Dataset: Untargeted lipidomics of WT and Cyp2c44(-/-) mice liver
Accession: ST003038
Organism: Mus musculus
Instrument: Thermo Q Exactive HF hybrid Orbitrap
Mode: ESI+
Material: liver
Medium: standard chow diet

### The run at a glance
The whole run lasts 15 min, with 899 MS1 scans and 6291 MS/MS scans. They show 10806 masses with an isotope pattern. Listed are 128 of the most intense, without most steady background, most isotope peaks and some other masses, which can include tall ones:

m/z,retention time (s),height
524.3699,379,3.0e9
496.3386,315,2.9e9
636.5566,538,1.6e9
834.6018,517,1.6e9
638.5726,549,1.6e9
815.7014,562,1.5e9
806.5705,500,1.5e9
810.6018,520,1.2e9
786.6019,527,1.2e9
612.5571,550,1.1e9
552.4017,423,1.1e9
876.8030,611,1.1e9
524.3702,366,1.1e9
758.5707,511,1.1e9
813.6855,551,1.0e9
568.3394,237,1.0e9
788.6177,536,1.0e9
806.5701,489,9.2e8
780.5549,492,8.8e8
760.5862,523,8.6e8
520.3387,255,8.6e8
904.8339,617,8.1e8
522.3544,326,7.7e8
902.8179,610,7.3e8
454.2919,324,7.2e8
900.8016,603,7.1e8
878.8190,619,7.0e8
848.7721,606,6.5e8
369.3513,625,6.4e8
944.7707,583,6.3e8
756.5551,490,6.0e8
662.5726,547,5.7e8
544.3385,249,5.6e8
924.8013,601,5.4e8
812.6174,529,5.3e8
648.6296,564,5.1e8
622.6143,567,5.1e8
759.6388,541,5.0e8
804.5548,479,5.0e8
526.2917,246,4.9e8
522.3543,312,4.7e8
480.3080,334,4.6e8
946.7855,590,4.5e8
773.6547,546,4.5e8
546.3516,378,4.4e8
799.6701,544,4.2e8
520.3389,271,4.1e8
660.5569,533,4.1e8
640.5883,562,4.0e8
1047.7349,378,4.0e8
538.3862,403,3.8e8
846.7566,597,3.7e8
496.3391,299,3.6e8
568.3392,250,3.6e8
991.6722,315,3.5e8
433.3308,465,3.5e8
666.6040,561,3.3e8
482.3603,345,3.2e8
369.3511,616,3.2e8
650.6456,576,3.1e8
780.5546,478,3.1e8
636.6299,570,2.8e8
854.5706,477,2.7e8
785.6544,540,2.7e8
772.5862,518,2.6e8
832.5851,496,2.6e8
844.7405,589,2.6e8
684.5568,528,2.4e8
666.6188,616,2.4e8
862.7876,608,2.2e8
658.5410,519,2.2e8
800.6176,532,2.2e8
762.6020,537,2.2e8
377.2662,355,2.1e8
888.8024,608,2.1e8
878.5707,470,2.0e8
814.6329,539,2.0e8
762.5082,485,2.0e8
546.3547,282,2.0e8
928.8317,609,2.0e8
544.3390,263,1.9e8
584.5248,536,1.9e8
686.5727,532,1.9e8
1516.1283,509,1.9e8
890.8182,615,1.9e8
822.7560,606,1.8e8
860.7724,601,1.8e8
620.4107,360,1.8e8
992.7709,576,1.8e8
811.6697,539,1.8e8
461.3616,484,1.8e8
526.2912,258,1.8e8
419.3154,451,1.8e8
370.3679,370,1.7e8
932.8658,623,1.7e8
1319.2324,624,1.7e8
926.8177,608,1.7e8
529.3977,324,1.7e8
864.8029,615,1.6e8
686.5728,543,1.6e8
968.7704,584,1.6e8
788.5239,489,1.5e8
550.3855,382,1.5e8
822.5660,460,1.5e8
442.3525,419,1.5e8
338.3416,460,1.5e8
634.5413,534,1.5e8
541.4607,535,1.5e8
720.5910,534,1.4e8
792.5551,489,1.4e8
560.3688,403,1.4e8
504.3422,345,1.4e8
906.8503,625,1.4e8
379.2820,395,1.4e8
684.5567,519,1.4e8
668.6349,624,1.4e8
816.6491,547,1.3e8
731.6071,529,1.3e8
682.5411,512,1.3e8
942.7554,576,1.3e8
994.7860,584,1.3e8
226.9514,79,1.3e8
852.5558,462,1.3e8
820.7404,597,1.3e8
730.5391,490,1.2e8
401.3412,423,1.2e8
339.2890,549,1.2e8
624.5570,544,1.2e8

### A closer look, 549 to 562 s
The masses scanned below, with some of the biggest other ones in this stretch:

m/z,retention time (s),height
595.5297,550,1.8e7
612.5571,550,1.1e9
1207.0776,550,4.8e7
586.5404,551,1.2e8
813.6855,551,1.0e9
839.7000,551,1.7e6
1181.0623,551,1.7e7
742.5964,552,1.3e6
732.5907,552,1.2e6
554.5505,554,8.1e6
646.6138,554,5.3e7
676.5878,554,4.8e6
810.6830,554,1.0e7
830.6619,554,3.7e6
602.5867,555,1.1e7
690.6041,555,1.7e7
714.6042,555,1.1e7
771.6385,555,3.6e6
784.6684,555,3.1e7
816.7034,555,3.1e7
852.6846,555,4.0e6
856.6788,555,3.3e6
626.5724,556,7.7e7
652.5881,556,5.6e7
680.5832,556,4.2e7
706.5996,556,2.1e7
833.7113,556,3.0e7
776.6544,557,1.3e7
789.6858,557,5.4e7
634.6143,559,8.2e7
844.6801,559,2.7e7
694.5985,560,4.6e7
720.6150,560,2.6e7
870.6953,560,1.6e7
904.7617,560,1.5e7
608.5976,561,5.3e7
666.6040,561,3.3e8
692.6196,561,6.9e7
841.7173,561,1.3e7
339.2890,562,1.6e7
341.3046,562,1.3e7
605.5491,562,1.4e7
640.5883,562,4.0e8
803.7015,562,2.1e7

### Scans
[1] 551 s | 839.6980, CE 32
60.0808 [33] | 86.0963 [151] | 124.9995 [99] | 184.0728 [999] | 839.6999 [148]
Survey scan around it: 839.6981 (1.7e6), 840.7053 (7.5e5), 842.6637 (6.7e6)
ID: Level 3: SM 44:3;O2 | C49H95N2O6P | [M+H]+.
Assigned peaks:
  m/z 839.6999 C49H96N2O6P+ precursor
  m/z 184.0728 C5H15NO4P+
  m/z 124.9995 C2H6O4P+
  m/z 86.0963 C5H12N+

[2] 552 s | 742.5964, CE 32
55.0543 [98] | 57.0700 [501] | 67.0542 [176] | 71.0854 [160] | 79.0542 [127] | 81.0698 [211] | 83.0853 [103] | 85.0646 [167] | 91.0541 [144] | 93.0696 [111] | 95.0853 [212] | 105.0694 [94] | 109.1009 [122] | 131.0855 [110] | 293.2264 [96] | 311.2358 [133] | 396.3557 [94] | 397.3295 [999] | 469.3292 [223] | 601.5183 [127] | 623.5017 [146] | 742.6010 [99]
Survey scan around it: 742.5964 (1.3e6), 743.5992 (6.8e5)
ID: Ion C46H80NO6+, likely [M+NH4]+ of C46H76O6; structure open. Confidence 0.97.
Assigned peaks:
  m/z 742.6010 C46H80NO6+ precursor
  m/z 623.5017 C41H67O4+
  m/z 601.5183 C39H69O4+
  m/z 469.3292 C30H45O4+
  m/z 397.3295 C24H45O4+
  m/z 311.2358 C22H31O+
  m/z 293.2264 C22H29+
  m/z 131.0855 C10H11+
  m/z 109.1009 C8H13+
  m/z 105.0694 C8H9+
  m/z 95.0853 C7H11+
  m/z 93.0696 C7H9+
  m/z 91.0541 C7H7+
  m/z 85.0646 C5H9O+
  m/z 83.0853 C6H11+
  m/z 81.0698 C6H9+
  m/z 79.0542 C6H7+
  m/z 71.0854 C5H11+
  m/z 67.0542 C5H7+
  m/z 57.0700 C4H9+
  m/z 55.0543 C4H7+

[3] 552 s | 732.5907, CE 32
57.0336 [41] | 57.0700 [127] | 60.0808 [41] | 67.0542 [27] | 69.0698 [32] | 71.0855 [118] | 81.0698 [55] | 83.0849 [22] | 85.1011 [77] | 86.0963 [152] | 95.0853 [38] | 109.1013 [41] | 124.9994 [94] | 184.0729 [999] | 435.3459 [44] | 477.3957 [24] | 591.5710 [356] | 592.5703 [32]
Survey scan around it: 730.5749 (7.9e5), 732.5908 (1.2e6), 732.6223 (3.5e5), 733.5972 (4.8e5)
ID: The ion is C41H83NO7P+. Confidence 0.93.
Assigned peaks:
  m/z 591.5710 C39H75O3+
  m/z 184.0729 C5H15NO4P+
  m/z 124.9994 C2H6O4P+
  m/z 109.1013 C8H13+
  m/z 86.0963 C5H12N+
  m/z 85.1011 C6H13+
  m/z 81.0698 C6H9+
  m/z 71.0855 C5H11+
  m/z 60.0808 C3H10N+
  m/z 57.0700 C4H9+
  m/z 57.0336 C3H5O+

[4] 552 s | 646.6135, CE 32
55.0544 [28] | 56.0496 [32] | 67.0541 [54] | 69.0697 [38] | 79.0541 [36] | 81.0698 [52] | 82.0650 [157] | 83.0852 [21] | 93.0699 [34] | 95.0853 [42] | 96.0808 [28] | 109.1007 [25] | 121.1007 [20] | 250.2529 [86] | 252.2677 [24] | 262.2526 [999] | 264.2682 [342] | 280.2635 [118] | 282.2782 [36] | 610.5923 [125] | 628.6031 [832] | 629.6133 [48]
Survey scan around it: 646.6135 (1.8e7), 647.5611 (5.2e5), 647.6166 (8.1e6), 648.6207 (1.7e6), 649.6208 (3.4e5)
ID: Level 3: Cer 42:3;O2 | C42H79NO3 | [M+H]+.
Assigned peaks:
  m/z 628.6031 C42H78NO2+ (H2O lost)
  m/z 610.5923 C42H76NO+ (2 H2O lost)
  m/z 280.2635 C18H34NO+
  m/z 264.2682 C18H34N+
  m/z 262.2526 C18H32N+
  m/z 250.2529 C17H32N+
  m/z 95.0853 C7H11+
  m/z 82.0650 C5H8N+
  m/z 81.0698 C6H9+
  m/z 67.0541 C5H7+

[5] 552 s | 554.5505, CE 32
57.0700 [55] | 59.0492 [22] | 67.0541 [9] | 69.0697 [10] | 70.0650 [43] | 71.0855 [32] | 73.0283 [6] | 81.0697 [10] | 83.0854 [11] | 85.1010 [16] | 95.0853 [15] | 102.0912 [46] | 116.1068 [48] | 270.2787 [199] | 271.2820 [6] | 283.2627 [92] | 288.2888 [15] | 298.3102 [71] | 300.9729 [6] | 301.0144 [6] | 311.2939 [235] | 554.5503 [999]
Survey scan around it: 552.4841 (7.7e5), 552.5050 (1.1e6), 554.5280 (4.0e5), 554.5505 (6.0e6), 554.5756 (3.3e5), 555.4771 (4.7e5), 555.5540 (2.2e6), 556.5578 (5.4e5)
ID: The ion is C35H72NO3+. Confidence 0.99.
Assigned peaks:
  m/z 554.5503 C35H72NO3+ precursor
  m/z 311.2939 C20H39O2+
  m/z 298.3102 C19H40NO+
  m/z 288.2888 C17H38NO2+
  m/z 283.2627 C18H35O2+
  m/z 270.2787 C17H36NO+
  m/z 95.0853 C7H11+
  m/z 85.1010 C6H13+
  m/z 83.0854 C6H11+
  m/z 81.0697 C6H9+
  m/z 71.0855 C5H11+
  m/z 69.0697 C5H9+
  m/z 59.0492 C3H7O+
  m/z 57.0700 C4H9+

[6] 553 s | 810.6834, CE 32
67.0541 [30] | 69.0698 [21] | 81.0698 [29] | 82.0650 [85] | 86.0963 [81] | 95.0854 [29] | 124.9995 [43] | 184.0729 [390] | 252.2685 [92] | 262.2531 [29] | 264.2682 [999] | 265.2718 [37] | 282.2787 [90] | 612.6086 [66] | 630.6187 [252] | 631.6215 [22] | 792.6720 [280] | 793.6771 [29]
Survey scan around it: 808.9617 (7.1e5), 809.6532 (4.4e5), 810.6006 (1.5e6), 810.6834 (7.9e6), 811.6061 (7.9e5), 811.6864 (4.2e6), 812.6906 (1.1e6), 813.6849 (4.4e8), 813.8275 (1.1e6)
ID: Level 3: HexCer 18:1;O2/24:1 | C48H91NO8 | [M+H]+.
Assigned peaks:
  m/z 792.6720 C48H90NO7+ (H2O lost)
  m/z 630.6187 C42H80NO2+
  m/z 612.6086 C42H78NO+
  m/z 282.2787 C18H36NO+
  m/z 264.2682 C18H34N+
  m/z 252.2685 C17H34N+
  m/z 82.0650 C5H8N+

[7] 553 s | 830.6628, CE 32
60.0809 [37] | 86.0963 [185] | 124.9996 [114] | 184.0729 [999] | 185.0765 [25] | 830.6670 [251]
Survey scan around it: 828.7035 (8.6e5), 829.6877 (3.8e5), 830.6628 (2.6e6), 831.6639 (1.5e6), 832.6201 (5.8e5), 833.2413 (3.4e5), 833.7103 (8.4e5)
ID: PC 39:1, C47H92NO8P, [M+H]+; phosphatidylcholine by its class-specific fragments.
Assigned peaks:
  m/z 830.6670 C47H93NO8P+ precursor
  m/z 184.0729 C5H15NO4P+
  m/z 124.9996 C2H6O4P+
  m/z 86.0963 C5H12N+

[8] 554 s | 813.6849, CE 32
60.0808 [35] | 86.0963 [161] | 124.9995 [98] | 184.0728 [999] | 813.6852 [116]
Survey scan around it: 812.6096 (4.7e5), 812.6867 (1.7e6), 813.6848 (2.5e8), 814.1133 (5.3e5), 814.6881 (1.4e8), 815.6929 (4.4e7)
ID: Fragments are those of a sphingomyelin. Mass fits SM 42:2;O2, C47H93N2O6P, as [M+H]+.
Assigned peaks:
  m/z 813.6852 C47H94N2O6P+ precursor
  m/z 184.0728 C5H15NO4P+
  m/z 124.9995 C2H6O4P+
  m/z 86.0963 C5H12N+

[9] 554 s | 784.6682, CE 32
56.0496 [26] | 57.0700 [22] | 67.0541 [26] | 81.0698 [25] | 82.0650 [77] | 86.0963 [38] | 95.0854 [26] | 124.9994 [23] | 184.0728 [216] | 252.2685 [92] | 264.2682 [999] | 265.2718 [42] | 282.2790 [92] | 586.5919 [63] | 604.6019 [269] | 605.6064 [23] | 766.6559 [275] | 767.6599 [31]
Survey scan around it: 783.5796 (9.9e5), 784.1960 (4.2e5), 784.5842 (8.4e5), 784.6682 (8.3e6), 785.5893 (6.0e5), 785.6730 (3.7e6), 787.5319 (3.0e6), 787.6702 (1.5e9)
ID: Lipid: HexCer 18:1;O2/22:0 (C46H89NO8, [M+H]+).
Assigned peaks:
  m/z 766.6559 C46H88NO7+ (H2O lost)
  m/z 604.6019 C40H78NO2+
  m/z 586.5919 C40H76NO+
  m/z 282.2790 C18H36NO+
  m/z 264.2682 C18H34N+
  m/z 252.2685 C17H34N+
  m/z 82.0650 C5H8N+

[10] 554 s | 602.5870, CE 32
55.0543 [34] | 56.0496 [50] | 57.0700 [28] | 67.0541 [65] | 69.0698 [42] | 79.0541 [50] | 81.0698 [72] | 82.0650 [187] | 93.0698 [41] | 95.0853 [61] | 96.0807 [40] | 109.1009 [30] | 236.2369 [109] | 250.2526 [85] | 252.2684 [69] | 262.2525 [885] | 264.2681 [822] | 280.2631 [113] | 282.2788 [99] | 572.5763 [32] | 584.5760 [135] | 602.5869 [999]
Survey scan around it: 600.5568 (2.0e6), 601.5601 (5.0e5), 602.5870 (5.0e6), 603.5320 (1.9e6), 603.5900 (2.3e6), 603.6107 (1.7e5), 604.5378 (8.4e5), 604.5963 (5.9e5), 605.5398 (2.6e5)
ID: The ion is C40H76NO2+. Confidence 1.00.
Assigned peaks:
  m/z 602.5869 C40H76NO2+ precursor
  m/z 584.5760 C40H74NO+ (H2O lost)
  m/z 282.2788 C18H36NO+
  m/z 280.2631 C18H34NO+
  m/z 264.2681 C18H34N+
  m/z 262.2525 C18H32N+
  m/z 252.2684 C17H34N+
  m/z 250.2526 C17H32N+
  m/z 236.2369 C16H30N+
  m/z 96.0807 C6H10N+
  m/z 95.0853 C7H11+
  m/z 93.0698 C7H9+
  m/z 82.0650 C5H8N+
  m/z 81.0698 C6H9+
  m/z 79.0541 C6H7+
  m/z 69.0698 C5H9+
  m/z 67.0541 C5H7+
  m/z 56.0496 C3H6N+

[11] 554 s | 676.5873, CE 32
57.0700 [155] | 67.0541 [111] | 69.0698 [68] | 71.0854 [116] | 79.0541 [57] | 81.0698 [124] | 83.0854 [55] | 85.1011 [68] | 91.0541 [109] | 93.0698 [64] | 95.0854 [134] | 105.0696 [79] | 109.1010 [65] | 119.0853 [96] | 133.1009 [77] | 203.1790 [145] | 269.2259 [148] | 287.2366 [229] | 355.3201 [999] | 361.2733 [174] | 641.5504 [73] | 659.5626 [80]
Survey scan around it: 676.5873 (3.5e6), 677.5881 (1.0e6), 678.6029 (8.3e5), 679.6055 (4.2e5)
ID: The fragments point to diacylglycerol: DG 19:0_20:4, C42H74O5, [M+NH4]+.
Assigned peaks:
  m/z 659.5626 C42H75O5+ (NH3 lost)
  m/z 641.5504 C42H73O4+ (H2O + NH3 lost)
  m/z 361.2733 C23H37O3+
  m/z 355.3201 C22H43O3+
  m/z 287.2366 C20H31O+
  m/z 269.2259 C20H29+
  m/z 203.1790 C15H23+
  m/z 133.1009 C10H13+
  m/z 119.0853 C9H11+
  m/z 109.1010 C8H13+
  m/z 105.0696 C8H9+
  m/z 95.0854 C7H11+
  m/z 93.0698 C7H9+
  m/z 91.0541 C7H7+
  m/z 85.1011 C6H13+
  m/z 83.0854 C6H11+
  m/z 81.0698 C6H9+
  m/z 79.0541 C6H7+
  m/z 71.0854 C5H11+
  m/z 69.0698 C5H9+
  m/z 67.0541 C5H7+
  m/z 57.0700 C4H9+

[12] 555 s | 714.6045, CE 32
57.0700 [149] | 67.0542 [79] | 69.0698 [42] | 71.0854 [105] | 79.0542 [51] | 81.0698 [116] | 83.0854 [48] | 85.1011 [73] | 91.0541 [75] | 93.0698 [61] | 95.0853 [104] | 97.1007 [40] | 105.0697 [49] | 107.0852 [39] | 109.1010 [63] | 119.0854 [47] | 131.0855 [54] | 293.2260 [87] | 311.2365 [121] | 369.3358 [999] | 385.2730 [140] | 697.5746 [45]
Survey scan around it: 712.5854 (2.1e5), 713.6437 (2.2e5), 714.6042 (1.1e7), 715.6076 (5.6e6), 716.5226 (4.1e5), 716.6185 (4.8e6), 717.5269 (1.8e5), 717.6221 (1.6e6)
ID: Level 3: DG 20:0_22:6 | C45H76O5 | [M+NH4]+.
Assigned peaks:
  m/z 697.5746 C45H77O5+ (NH3 lost)
  m/z 385.2730 C25H37O3+
  m/z 369.3358 C23H45O3+
  m/z 311.2365 C22H31O+
  m/z 293.2260 C22H29+
  m/z 131.0855 C10H11+
  m/z 119.0854 C9H11+
  m/z 109.1010 C8H13+
  m/z 105.0697 C8H9+
  m/z 97.1007 C7H13+
  m/z 95.0853 C7H11+
  m/z 93.0698 C7H9+
  m/z 91.0541 C7H7+
  m/z 85.1011 C6H13+
  m/z 83.0854 C6H11+
  m/z 81.0698 C6H9+
  m/z 79.0542 C6H7+
  m/z 71.0854 C5H11+
  m/z 69.0698 C5H9+
  m/z 67.0542 C5H7+
  m/z 57.0700 C4H9+

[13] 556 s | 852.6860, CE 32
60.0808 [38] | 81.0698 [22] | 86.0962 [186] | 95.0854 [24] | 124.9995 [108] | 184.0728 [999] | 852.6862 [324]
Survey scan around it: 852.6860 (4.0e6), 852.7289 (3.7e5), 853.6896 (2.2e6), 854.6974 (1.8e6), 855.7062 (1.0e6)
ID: ether phosphatidylcholine; PC O-42:4; C50H94NO7P; [M+H]+. Sum composition; the individual chains are not resolved.
Assigned peaks:
  m/z 852.6862 C50H95NO7P+ precursor
  m/z 184.0728 C5H15NO4P+
  m/z 124.9995 C2H6O4P+
  m/z 86.0962 C5H12N+

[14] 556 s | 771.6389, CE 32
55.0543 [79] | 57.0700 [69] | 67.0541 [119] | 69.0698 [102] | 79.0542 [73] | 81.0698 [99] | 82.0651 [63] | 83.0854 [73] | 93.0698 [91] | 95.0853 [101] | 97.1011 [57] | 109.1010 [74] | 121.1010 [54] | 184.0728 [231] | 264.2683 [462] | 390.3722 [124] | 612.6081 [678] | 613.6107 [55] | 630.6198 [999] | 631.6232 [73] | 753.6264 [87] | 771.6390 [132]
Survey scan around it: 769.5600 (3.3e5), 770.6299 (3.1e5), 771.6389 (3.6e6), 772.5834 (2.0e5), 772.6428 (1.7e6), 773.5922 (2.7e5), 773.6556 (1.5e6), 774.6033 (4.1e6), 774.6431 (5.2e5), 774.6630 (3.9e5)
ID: The ion is C44H88N2O6P+. Confidence 0.98.
Assigned peaks:
  m/z 771.6390 C44H88N2O6P+ precursor
  m/z 753.6264 C44H86N2O5P+ (H2O lost)
  m/z 630.6198 C42H80NO2+
  m/z 612.6081 C42H78NO+
  m/z 390.3722 C26H48NO+
  m/z 264.2683 C18H34N+
  m/z 184.0728 C5H15NO4P+
  m/z 109.1010 C8H13+
  m/z 97.1011 C7H13+
  m/z 95.0853 C7H11+
  m/z 93.0698 C7H9+
  m/z 83.0854 C6H11+
  m/z 82.0651 C5H8N+
  m/z 81.0698 C6H9+
  m/z 79.0542 C6H7+
  m/z 69.0698 C5H9+
  m/z 67.0541 C5H7+
  m/z 57.0700 C4H9+
  m/z 55.0543 C4H7+

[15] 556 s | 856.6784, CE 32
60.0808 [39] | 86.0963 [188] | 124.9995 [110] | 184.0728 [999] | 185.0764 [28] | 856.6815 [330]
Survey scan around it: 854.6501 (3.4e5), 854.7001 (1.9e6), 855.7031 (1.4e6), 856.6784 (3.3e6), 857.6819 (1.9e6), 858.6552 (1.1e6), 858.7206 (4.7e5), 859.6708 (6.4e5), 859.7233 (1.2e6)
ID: The ion is C49H95NO8P+. Confidence 0.99. Class: Glycerophospholipids.
Assigned peaks:
  m/z 856.6815 C49H95NO8P+ precursor
  m/z 184.0728 C5H15NO4P+
  m/z 124.9995 C2H6O4P+
  m/z 86.0963 C5H12N+

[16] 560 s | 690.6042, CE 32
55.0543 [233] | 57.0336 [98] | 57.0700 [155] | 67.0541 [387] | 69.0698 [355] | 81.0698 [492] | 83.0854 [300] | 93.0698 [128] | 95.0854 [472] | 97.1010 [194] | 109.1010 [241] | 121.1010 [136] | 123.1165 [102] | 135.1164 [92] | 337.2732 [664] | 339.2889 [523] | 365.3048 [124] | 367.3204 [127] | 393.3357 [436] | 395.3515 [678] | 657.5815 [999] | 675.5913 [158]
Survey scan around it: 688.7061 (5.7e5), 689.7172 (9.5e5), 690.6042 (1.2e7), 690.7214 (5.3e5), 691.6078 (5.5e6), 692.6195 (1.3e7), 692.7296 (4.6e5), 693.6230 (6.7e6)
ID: The ion is C43H80NO5+. Confidence 0.99.
Assigned peaks:
  m/z 395.3515 C25H47O3+
  m/z 393.3357 C25H45O3+
  m/z 367.3204 C23H43O3+
  m/z 365.3048 C23H41O3+
  m/z 339.2889 C21H39O3+
  m/z 337.2732 C21H37O3+
  m/z 135.1164 C10H15+
  m/z 109.1010 C8H13+
  m/z 97.1010 C7H13+
  m/z 95.0854 C7H11+
  m/z 93.0698 C7H9+
  m/z 83.0854 C6H11+
  m/z 81.0698 C6H9+
  m/z 69.0698 C5H9+
  m/z 67.0541 C5H7+
  m/z 57.0700 C4H9+
  m/z 57.0336 C3H5O+
  m/z 55.0543 C4H7+

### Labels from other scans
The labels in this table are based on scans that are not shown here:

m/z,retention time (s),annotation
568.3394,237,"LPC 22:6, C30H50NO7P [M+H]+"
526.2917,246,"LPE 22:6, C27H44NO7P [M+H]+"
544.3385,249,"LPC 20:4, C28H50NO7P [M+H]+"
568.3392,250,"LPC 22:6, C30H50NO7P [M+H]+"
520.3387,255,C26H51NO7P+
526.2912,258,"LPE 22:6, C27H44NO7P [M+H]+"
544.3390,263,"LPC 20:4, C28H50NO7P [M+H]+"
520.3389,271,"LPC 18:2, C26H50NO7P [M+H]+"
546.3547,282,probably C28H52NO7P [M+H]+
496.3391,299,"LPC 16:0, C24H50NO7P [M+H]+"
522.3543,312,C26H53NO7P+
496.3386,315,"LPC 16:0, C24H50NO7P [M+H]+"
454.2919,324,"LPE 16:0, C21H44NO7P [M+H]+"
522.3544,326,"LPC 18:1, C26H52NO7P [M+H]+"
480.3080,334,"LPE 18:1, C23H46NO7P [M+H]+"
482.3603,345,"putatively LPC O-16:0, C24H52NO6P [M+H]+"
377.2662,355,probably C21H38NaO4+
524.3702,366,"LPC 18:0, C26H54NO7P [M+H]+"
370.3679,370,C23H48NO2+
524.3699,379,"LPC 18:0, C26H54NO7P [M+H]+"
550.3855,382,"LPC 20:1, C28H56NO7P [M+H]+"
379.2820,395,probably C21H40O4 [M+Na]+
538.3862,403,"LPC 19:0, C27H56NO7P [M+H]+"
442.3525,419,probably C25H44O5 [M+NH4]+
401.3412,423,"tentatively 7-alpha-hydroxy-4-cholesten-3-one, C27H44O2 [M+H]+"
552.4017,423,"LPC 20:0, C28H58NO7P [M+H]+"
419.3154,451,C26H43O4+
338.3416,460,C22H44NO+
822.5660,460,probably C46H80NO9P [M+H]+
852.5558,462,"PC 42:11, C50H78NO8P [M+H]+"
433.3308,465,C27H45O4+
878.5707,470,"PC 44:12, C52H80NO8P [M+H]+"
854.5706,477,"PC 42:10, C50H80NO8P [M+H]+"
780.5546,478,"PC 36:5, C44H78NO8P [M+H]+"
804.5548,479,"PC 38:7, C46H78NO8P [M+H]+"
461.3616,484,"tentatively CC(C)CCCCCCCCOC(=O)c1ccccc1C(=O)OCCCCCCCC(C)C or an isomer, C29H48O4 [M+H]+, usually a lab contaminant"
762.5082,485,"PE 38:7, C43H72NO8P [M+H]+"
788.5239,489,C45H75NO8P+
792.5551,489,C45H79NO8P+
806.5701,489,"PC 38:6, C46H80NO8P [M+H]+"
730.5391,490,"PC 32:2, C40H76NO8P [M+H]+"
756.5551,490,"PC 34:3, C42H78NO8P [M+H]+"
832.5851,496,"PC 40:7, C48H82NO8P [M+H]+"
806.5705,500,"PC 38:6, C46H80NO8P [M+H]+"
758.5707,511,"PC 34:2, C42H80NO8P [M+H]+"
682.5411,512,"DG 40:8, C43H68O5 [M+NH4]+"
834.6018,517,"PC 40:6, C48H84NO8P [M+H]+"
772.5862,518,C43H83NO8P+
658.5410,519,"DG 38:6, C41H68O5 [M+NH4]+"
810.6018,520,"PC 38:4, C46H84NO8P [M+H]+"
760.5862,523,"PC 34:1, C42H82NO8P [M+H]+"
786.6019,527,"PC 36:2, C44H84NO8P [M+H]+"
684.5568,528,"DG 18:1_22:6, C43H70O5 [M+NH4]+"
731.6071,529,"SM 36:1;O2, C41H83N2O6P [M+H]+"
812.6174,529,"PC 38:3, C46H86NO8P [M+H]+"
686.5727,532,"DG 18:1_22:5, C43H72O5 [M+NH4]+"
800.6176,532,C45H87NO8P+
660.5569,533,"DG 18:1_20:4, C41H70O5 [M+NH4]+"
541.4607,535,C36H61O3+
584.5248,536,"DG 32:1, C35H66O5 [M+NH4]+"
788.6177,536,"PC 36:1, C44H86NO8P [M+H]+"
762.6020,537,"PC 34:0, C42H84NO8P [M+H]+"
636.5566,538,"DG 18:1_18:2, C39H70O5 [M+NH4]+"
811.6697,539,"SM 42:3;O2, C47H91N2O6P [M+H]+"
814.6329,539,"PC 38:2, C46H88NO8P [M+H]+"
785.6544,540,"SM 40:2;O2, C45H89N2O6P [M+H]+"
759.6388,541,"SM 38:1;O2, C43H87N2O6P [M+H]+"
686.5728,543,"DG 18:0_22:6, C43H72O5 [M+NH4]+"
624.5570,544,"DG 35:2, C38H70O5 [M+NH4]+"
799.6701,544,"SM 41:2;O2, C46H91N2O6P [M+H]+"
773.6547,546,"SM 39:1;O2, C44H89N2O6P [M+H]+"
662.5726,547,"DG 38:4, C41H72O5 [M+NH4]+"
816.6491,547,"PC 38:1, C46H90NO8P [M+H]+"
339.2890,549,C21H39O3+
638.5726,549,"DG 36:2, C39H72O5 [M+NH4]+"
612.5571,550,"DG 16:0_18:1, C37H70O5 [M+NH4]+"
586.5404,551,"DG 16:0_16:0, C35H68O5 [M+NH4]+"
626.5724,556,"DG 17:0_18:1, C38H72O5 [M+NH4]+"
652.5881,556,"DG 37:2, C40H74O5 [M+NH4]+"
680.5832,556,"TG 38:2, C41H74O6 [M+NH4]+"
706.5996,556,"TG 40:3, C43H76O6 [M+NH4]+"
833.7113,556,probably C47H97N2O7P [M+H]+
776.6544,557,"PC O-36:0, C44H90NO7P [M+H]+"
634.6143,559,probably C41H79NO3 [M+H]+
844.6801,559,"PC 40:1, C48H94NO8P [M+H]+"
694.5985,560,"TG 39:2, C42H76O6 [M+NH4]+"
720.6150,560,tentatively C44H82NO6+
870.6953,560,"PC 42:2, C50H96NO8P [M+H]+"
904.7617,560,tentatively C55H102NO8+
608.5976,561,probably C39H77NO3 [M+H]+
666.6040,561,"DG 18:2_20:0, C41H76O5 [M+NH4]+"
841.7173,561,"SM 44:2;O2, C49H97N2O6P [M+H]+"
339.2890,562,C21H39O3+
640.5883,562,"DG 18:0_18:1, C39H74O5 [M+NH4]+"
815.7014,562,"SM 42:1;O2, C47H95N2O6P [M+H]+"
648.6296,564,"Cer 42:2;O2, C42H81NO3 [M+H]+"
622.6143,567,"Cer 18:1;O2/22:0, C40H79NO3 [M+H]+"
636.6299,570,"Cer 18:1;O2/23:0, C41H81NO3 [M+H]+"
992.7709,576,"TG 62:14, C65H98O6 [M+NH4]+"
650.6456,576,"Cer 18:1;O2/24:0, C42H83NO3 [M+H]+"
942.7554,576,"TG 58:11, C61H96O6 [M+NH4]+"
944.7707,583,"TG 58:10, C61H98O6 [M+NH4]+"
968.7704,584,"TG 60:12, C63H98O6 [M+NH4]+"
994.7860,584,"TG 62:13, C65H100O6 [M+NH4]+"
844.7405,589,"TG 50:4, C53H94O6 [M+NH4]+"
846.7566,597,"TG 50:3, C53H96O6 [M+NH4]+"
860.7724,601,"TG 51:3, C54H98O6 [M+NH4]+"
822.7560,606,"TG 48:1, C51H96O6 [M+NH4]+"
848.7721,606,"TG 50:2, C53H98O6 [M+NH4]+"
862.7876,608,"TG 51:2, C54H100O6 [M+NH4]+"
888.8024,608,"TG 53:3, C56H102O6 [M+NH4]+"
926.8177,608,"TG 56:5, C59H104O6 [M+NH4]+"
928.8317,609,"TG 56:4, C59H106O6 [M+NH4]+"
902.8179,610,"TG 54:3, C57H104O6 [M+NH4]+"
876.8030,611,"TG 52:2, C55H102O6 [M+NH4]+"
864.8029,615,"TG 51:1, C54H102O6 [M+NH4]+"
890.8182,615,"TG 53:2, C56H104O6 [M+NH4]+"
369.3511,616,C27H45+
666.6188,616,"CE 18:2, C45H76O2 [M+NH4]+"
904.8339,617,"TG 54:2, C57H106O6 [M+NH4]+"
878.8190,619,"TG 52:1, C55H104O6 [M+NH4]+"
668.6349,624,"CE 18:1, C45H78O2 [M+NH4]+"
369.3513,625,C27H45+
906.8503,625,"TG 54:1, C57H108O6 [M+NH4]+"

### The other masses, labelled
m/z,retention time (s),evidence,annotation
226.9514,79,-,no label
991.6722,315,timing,probably [2M+H]+ of the molecule that gives 496.3386 (LPC 16:0)
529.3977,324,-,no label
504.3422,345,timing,probably [M+Na]+ of the molecule that gives 482.3603 (putatively LPC O-16:0)
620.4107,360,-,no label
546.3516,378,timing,probably [M+Na]+ of the molecule that gives 524.3699 (LPC 18:0)
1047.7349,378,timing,probably [2M+H]+ of the molecule that gives 524.3699 (LPC 18:0)
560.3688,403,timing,probably [M+Na]+ of the molecule that gives 538.3862 (LPC 19:0)
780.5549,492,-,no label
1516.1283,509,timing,probably [2M+H]+ of the molecule that gives 758.5707 (PC 34:2)
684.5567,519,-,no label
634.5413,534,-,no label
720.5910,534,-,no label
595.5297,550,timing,probably [M+H]+ of the molecule that gives 612.5571 (DG 16:0_18:1)
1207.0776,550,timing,probably [2M+NH4]+ of the molecule that gives 612.5571 (DG 16:0_18:1)
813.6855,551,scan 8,"SM 42:2;O2, C47H93N2O6P [M+H]+"
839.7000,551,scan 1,"SM 44:3;O2, C49H95N2O6P [M+H]+"
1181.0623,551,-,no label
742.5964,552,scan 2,probably C46H76O6 [M+NH4]+
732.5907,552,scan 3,C41H83NO7P+
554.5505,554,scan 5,C35H72NO3+
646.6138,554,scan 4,"Cer 42:3;O2, C42H79NO3 [M+H]+"
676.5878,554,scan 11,"DG 19:0_20:4, C42H74O5 [M+NH4]+"
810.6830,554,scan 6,"HexCer 18:1;O2/24:1, C48H91NO8 [M+H]+"
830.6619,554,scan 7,"PC 39:1, C47H92NO8P [M+H]+"
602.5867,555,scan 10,C40H76NO2+
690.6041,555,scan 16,C43H80NO5+
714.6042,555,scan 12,"DG 20:0_22:6, C45H76O5 [M+NH4]+"
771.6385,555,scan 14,C44H88N2O6P+
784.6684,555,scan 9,"HexCer 18:1;O2/22:0, C46H89NO8 [M+H]+"
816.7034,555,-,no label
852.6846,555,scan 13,"PC O-42:4, C50H94NO7P [M+H]+"
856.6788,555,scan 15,C49H95NO8P+
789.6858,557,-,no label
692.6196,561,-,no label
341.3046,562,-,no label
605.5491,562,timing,probably [M+H-H2O]+ of the molecule that gives 640.5883 (DG 18:0_18:1)
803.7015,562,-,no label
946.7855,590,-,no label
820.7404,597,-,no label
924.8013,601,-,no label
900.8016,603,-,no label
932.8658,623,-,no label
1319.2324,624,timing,probably [2M+NH4]+ of the molecule that gives 668.6349 (CE 18:1)

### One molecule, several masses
- At 315 s, 2 masses probably come from one molecule, LPC 16:0 (C24H50NO7P): 496.3386 [M+H]+ and 991.6722 [2M+H]+.
- At 345 s, 2 masses probably come from one molecule, putatively LPC O-16:0 (C24H52NO6P): 482.3603 [M+H]+ and 504.3422 [M+Na]+.
- At 379 s, 3 masses probably come from one molecule, LPC 18:0 (C26H54NO7P): 524.3699 [M+H]+, 546.3516 [M+Na]+ and 1047.7349 [2M+H]+.
- At 403 s, 2 masses probably come from one molecule, LPC 19:0 (C27H56NO7P): 538.3862 [M+H]+ and 560.3688 [M+Na]+.
- At 511 s, 2 masses probably come from one molecule, PC 34:2 (C42H80NO8P): 758.5707 [M+H]+ and 1516.1283 [2M+H]+.
- At 550 s, 3 masses probably come from one molecule, DG 16:0_18:1 (C37H70O5): 612.5571 [M+NH4]+, 595.5297 [M+H]+ and 1207.0776 [2M+NH4]+.
- At 562 s, 2 masses probably come from one molecule, DG 18:0_18:1 (C39H74O5): 640.5883 [M+NH4]+ and 605.5491 [M+H-H2O]+.
- At 624 s, 2 masses probably come from one molecule, CE 18:1 (C45H78O2): 668.6349 [M+NH4]+ and 1319.2324 [2M+NH4]+.